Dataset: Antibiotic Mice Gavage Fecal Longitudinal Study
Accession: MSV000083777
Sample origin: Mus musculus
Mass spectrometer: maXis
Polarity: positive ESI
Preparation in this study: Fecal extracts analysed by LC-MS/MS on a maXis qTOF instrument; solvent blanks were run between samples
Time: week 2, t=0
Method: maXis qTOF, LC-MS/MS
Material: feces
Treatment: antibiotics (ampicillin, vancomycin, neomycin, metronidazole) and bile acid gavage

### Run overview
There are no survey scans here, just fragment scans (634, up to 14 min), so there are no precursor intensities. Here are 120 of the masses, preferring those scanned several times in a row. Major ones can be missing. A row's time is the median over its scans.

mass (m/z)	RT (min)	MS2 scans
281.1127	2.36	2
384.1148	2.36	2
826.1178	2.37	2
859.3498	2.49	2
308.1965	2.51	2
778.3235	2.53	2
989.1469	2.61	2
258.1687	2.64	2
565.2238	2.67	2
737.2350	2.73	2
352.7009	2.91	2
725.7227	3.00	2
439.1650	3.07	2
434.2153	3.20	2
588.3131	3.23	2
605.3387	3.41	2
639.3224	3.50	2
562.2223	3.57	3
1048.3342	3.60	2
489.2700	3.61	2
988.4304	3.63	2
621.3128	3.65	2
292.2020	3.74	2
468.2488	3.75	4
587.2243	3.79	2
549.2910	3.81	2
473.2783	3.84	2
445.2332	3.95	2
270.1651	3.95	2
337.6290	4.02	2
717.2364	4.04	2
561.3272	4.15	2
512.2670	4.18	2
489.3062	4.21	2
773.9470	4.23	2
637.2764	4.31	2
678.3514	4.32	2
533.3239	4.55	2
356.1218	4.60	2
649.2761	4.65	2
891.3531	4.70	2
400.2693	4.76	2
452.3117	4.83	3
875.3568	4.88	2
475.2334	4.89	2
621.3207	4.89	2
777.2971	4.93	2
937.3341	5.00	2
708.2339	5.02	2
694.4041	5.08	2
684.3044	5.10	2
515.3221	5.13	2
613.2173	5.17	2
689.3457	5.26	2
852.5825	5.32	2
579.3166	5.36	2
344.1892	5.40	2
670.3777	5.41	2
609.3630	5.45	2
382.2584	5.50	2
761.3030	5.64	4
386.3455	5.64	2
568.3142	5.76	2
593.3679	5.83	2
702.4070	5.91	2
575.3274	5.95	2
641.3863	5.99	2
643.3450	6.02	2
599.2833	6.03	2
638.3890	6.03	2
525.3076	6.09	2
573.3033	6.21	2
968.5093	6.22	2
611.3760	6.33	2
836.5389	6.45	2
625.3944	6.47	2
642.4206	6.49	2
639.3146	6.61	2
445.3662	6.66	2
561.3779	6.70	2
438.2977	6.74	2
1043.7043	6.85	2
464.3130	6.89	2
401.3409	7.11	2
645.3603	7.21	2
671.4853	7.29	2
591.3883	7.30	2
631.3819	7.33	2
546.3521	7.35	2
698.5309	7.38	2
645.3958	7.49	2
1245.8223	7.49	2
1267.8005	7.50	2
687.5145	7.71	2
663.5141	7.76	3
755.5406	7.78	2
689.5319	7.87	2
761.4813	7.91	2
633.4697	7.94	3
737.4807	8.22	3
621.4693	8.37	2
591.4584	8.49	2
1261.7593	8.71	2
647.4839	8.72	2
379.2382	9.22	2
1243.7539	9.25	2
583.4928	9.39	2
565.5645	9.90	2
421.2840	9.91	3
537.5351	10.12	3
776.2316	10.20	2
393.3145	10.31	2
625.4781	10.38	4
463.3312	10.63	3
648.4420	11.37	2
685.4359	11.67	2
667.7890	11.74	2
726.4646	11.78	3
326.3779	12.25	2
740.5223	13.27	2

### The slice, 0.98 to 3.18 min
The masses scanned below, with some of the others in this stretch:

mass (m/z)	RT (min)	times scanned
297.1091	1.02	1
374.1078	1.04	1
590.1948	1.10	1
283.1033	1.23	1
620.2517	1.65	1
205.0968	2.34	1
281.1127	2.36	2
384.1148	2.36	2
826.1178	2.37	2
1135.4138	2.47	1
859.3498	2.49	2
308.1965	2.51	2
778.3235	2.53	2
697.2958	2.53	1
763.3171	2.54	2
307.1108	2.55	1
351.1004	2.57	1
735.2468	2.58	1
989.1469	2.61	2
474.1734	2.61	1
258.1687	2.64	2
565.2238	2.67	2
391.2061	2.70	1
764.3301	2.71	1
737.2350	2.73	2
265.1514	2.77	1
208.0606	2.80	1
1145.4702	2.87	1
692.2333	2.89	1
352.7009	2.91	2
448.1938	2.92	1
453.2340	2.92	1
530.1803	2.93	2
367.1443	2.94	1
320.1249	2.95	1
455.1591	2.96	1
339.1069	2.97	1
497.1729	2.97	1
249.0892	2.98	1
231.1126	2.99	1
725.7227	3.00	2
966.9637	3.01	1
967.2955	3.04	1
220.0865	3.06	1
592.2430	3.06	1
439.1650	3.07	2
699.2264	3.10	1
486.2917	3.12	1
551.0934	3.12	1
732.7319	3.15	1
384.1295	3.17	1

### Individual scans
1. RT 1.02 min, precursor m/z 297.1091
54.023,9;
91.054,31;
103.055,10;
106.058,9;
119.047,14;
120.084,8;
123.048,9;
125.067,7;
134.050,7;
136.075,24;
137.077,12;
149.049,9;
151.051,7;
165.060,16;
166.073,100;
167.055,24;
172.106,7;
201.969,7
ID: Low-mass fragments fit 103.055 C8H7+, 91.054 C7H7+.

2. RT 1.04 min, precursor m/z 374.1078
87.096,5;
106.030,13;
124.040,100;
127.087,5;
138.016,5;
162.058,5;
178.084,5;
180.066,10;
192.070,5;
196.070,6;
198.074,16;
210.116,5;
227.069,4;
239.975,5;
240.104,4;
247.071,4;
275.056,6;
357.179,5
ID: The ion is C15H20NO10+. A better scan would help confirm this.

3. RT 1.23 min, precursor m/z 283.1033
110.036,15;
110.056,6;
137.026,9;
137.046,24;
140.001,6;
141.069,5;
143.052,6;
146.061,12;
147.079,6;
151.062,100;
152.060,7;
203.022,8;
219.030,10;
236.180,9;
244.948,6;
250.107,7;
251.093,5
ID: The ion is C11H15N4O5+. A better scan would help confirm this.
Annotated peaks: 110.036 C6H6O2+•; 137.046 C5H5N4O+; 151.062 C6H7N4O+
Possible structures for C11H14N4O5 [M+H]+ (probability): 0.11 1-Methylinosine, Cn1cnc2c(ncn2C2OC(CO)C(O)C2O)c1=O; 0.89 none of these

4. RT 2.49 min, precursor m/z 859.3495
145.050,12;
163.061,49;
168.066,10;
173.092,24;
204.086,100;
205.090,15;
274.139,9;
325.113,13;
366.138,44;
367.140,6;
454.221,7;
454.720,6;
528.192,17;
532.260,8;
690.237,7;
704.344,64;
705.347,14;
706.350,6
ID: Low-mass fragments fit 168.066 C8H10NO3+.

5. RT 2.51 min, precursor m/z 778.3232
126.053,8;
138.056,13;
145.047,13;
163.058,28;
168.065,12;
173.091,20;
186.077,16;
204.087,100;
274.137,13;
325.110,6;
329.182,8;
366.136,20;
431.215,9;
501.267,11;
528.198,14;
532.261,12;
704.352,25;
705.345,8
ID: Low-mass fragments fit 173.091 C7H13N2O3+, 138.056 C7H8NO2+.

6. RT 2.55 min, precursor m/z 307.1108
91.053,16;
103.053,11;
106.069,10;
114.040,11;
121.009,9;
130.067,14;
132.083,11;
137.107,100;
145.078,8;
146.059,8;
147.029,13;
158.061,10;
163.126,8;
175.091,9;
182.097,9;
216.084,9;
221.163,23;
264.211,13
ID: Ion formula probably C15H19N2O3S+. This ion alone may not settle the call.
Annotated peaks: 103.053 C8H7+; 106.069 C4H12NS+; 137.107 C8H13N2+; 182.097 C13H12N+; 216.084 C13H14NS+

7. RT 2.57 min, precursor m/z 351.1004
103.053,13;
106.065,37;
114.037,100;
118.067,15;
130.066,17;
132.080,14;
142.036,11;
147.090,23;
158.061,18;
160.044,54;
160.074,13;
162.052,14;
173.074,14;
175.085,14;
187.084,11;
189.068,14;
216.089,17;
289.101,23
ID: [M+H]+ of C16H18N2O5S; a weak lead is penicillin v, CC1(C)SC2C(NC(=O)COc3ccccc3)C(=O)N2C1C(=O)O or something close to it.
Annotated peaks: 106.065 C7H8N+; 114.037 C5H8NS+; 132.080 C9H10N+; 160.044 C6H10NO2S+; 173.074 C7H13N2OS+; 189.068 C7H13N2O2S+; 216.089 C12H12N2O2+•; 289.101 C15H17N2O2S+

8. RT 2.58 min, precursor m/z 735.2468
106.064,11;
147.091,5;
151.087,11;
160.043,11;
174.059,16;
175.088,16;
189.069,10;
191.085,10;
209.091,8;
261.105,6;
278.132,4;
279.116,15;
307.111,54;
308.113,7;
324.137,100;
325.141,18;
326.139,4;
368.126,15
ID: Ion formula probably C32H43N6O10S2+. Likely class: Carboxylic acids and derivatives.
Annotated peaks: 106.064 C7H8N+; 147.091 C9H11N2+; 151.087 C8H11N2O+; 160.043 C6H10NO2S+; 174.059 C7H12NO2S+; 278.132 C14H20N3OS+

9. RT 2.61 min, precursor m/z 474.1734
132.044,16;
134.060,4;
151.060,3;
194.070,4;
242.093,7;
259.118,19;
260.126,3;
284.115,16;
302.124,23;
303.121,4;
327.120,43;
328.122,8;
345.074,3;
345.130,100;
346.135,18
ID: [M+H]+ of C20H23N7O7, probably Folinic acid, Nc1nc(=O)c2c([nH]1)NCC(CNc1ccc(C(=O)NC(CCC(=O)O)C(=O)O)cc1)N2C=O. Likely class: Carboxylic acids and derivatives.
Annotated peaks: 132.044 C8H6NO+; 242.093 C13H12N3O2+; 345.130 C15H17N6O4+
Possible structures for C20H23N7O7 [M+H]+ (probability): 0.74 Folinic acid, Nc1nc(=O)c2c([nH]1)NCC(CNc1ccc(C(=O)NC(CCC(=O)O)C(=O)O)cc1)N2C=O; 0.05 CN1C(=O)c2nc(N)nc(=O)n2CC1CNc1ccc(C(=O)NC(CCC(=O)O)C(=O)O)cc1; 0.03 10-Formyltetrahydrofolate, Nc1nc2c(c(=O)[nH]1)NC(CN(C=O)c1ccc(C(=O)NC(CCC(=O)O)C(=O)O)cc1)CN2; 0.18 none of these

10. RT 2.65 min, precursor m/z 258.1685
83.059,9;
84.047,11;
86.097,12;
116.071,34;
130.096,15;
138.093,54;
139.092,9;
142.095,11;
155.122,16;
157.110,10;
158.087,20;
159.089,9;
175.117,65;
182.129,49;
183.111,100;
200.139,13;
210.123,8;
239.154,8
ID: Low-mass fragments fit 116.071 C5H10NO2+, 86.097 C5H12N+.

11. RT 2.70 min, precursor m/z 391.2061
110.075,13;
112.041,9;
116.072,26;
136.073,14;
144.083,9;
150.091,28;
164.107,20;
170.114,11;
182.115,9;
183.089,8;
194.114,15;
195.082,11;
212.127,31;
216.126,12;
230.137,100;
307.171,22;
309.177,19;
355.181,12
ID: Unknown.

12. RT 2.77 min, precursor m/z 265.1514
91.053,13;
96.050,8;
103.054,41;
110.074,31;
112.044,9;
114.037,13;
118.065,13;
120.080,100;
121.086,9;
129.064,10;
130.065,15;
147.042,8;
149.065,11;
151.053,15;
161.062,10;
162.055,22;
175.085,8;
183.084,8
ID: Unassigned.

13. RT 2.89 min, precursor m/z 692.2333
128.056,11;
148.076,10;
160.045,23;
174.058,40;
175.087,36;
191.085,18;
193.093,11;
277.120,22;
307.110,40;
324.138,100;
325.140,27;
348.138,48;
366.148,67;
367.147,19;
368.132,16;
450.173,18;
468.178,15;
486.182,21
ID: No annotation.

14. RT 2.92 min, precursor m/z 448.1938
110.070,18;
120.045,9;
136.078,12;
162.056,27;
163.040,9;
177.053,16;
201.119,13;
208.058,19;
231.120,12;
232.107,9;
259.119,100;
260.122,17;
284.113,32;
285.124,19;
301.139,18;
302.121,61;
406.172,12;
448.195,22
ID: Tentatively NC1=NC2NCC(CNc3ccc(C(=O)NC(CCC(=O)O)C(=O)O)cc3)NC2C(=O)N1 (C19H25N7O6, [M+H]+). Likely class: Carboxylic acids and derivatives. A better scan would help confirm this.
Annotated peaks: 110.070 C5H8N3+; 162.056 C9H8NO2+; 163.040 C9H7O3+; 231.120 C7H15N6O3+; 232.107 C12H14N3O2+; 285.124 C16H17N2O3+; 302.121 C9H16N7O5+; 406.172 C18H24N5O6+; 448.195 C19H26N7O6+ precursor
Possible structures for C19H25N7O6 [M+H]+ (probability): 0.54 NC1=NC2NCC(CNc3ccc(C(=O)NC(CCC(=O)O)C(=O)O)cc3)NC2C(=O)N1; 0.46 none of these

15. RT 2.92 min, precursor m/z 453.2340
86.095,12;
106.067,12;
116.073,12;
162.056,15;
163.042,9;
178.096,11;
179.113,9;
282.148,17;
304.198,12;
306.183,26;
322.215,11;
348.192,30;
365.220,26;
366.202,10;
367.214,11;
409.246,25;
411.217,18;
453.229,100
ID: Mass differences fit CO2 to 409.246.

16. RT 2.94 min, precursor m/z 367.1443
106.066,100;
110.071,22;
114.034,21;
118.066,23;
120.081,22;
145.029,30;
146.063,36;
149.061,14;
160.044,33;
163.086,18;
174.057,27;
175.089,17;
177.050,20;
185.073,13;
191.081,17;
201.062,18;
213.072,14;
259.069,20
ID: [M+NH4]+ of C16H19N3O4S; a weak lead is Ampicillin, CC1(C)SC2C(NC(=O)C(N)c3ccccc3)C(=O)N2C1C(=O)O or something close to it.
Annotated peaks: 106.066 C7H8N+; 110.071 C5H8N3+; 118.066 C8H8N+; 120.081 C8H10N+; 145.029 C9H5O2+; 146.063 C6H12NOS+; 163.086 C9H11N2O+; 175.089 C7H15N2OS+; 191.081 C10H11N2O2+; 201.062 C6H9N4O4+

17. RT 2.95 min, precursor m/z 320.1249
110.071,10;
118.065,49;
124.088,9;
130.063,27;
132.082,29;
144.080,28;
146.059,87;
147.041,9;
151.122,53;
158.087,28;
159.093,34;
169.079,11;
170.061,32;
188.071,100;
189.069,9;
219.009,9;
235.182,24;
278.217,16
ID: [M+H]+ of C15H17N3O5; a weak lead is O=C(CCC(=O)NC(Cc1c[nH]c2ccccc12)C(=O)O)NO or something close to it. Likely class: Carboxylic acids and derivatives.
Annotated peaks: 110.071 C5H8N3+; 118.065 C8H8N+; 124.088 C6H10N3+; 144.080 C10H10N+; 151.122 C9H15N2+; 159.093 C10H11N2+; 188.071 C11H10NO2+

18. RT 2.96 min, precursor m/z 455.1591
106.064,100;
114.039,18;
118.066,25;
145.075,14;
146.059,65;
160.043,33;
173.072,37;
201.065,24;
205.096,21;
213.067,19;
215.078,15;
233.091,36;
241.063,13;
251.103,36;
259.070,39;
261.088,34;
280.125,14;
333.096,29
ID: Likely formula C19H26N4O7S ([M+H]+, ion C19H27N4O7S+).
Annotated peaks: 106.064 C7H8N+; 145.075 C9H9N2+; 146.059 C9H8NO+; 160.043 C6H10NO2S+; 173.072 C10H9N2O+; 213.067 C12H9N2O2+; 233.091 C12H13N2O3+; 241.063 C10H13N2O3S+; 251.103 C12H15N2O4+; 333.096 C17H17O7+
Possible structures for C19H26N4O7S [M+H]+ (probability): 0.15 CC1(C)SC(C(NC(=O)C(N)c2ccccc2)C(=O)NC(CO)C(=O)O)NC1C(=O)O (in silico); 0.85 none of these

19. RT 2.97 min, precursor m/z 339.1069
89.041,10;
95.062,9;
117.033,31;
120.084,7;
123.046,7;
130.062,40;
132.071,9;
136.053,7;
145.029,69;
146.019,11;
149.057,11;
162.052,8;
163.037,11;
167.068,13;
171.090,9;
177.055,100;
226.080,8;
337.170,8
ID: Likely formula C16H18O8 ([M+H]+, ion C16H19O8+). Likely class: Cinnamic acids and derivatives.
Annotated peaks: 117.033 C8H5O+; 145.029 C9H5O2+; 177.055 C10H9O3+

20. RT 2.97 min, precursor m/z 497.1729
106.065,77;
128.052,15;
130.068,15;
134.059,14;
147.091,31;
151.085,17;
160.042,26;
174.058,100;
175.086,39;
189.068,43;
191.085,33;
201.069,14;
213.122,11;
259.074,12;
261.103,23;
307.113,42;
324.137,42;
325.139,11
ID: Probably not a sample metabolite as such: calcium adduct ion, CaC17H35N3O9S+.

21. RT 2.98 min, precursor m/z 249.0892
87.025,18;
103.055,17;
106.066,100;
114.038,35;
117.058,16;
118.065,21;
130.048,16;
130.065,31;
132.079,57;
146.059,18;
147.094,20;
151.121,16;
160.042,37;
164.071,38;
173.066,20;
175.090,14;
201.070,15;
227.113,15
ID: Mass differences fit C2H2O3 to 175.090. Low-mass fragments fit 130.065 C9H8N+, 118.065 C8H8N+, 106.066 C7H8N+, 103.055 C8H7+.

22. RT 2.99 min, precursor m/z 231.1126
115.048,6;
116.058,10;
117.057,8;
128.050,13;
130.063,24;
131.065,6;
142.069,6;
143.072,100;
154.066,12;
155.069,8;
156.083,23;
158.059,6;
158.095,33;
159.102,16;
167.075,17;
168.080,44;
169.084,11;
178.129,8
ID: [M+H]+ of C13H14N2O2; a weak lead is Tetrahydroharman-3-carboxylic acid, CC1NC(C(=O)O)Cc2c1[nH]c1ccccc21 or something close to it. Likely class: Harmala alkaloids. A better scan would help confirm this.
Annotated peaks: 128.050 C9H6N+; 143.072 C10H9N+•; 154.066 C11H8N+; 158.059 C10H8NO+; 168.080 C12H10N+
Possible structures for C13H14N2O2 [M+H]+ (probability): 0.44 Tetrahydroharman-3-carboxylic acid, CC1NC(C(=O)O)Cc2c1[nH]c1ccccc21; 0.05 CC1NCC(C(=O)O)c2c1[nH]c1ccccc21; 0.04 CC1NC(=O)C(O)Cc2c1[nH]c1ccccc21; 0.03 CC1c2c([nH]c3ccccc23)CNC1C(=O)O; 0.44 none of these

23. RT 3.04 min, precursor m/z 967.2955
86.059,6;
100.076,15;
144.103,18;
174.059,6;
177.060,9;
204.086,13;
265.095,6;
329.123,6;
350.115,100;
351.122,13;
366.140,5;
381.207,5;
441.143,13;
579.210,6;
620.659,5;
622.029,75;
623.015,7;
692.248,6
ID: Low-mass fragments fit 144.103 C7H14NO2+, 86.059 C4H8NO+.

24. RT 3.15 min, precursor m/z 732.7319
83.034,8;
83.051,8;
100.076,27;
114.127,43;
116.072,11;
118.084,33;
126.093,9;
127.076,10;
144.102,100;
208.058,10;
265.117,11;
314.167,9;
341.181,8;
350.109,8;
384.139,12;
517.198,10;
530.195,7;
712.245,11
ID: Low-mass fragments fit 127.076 C7H11O2+, 100.076 C5H10NO+.

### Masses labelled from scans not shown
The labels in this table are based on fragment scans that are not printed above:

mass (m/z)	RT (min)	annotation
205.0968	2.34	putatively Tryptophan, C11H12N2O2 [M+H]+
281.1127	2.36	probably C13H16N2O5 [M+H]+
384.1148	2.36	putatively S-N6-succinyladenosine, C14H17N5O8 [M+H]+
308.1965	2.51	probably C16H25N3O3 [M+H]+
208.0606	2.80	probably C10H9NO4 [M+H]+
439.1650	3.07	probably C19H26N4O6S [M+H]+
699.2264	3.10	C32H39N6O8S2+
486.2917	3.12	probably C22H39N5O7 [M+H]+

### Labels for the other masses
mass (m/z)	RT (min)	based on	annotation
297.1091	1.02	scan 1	unassigned
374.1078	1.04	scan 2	probably C15H20NO10+
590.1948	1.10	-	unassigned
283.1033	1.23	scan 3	probably C11H15N4O5+
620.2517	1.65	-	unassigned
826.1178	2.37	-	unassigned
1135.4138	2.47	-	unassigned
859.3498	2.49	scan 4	unassigned
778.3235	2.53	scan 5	unassigned
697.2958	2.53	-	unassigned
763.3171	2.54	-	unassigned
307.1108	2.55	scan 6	tentatively C15H19N2O3S+
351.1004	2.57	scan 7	tentatively penicillin v or an isomer, C16H18N2O5S [M+H]+
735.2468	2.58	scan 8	tentatively C32H43N6O10S2+
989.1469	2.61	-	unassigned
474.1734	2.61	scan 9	likely Folinic acid, C20H23N7O7 [M+H]+
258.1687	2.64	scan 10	unassigned
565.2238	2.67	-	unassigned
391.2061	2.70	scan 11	unassigned
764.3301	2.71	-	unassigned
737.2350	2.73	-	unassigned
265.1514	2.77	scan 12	unassigned
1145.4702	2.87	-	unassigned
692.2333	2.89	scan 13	unassigned
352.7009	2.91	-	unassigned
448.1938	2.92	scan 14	tentatively NC1=NC2NCC(CNc3ccc(C(=O)NC(CCC(=O)O)C(=O)O)cc3)NC2C(=O)N1, C19H25N7O6 [M+H]+
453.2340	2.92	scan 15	unassigned
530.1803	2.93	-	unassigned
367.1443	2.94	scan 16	tentatively Ampicillin or an isomer, C16H19N3O4S [M+NH4]+
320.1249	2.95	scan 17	tentatively O=C(CCC(=O)NC(Cc1c[nH]c2ccccc12)C(=O)O)NO or an isomer, C15H17N3O5 [M+H]+
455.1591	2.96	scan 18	probably C19H26N4O7S [M+H]+
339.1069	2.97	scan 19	probably C16H18O8 [M+H]+
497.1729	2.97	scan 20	probably a calcium adduct ion
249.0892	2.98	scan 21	unassigned
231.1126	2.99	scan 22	tentatively Tetrahydroharman-3-carboxylic acid or an isomer, C13H14N2O2 [M+H]+
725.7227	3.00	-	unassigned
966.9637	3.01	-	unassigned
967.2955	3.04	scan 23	unassigned
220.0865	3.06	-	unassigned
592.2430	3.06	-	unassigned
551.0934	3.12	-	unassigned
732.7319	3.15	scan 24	unassigned
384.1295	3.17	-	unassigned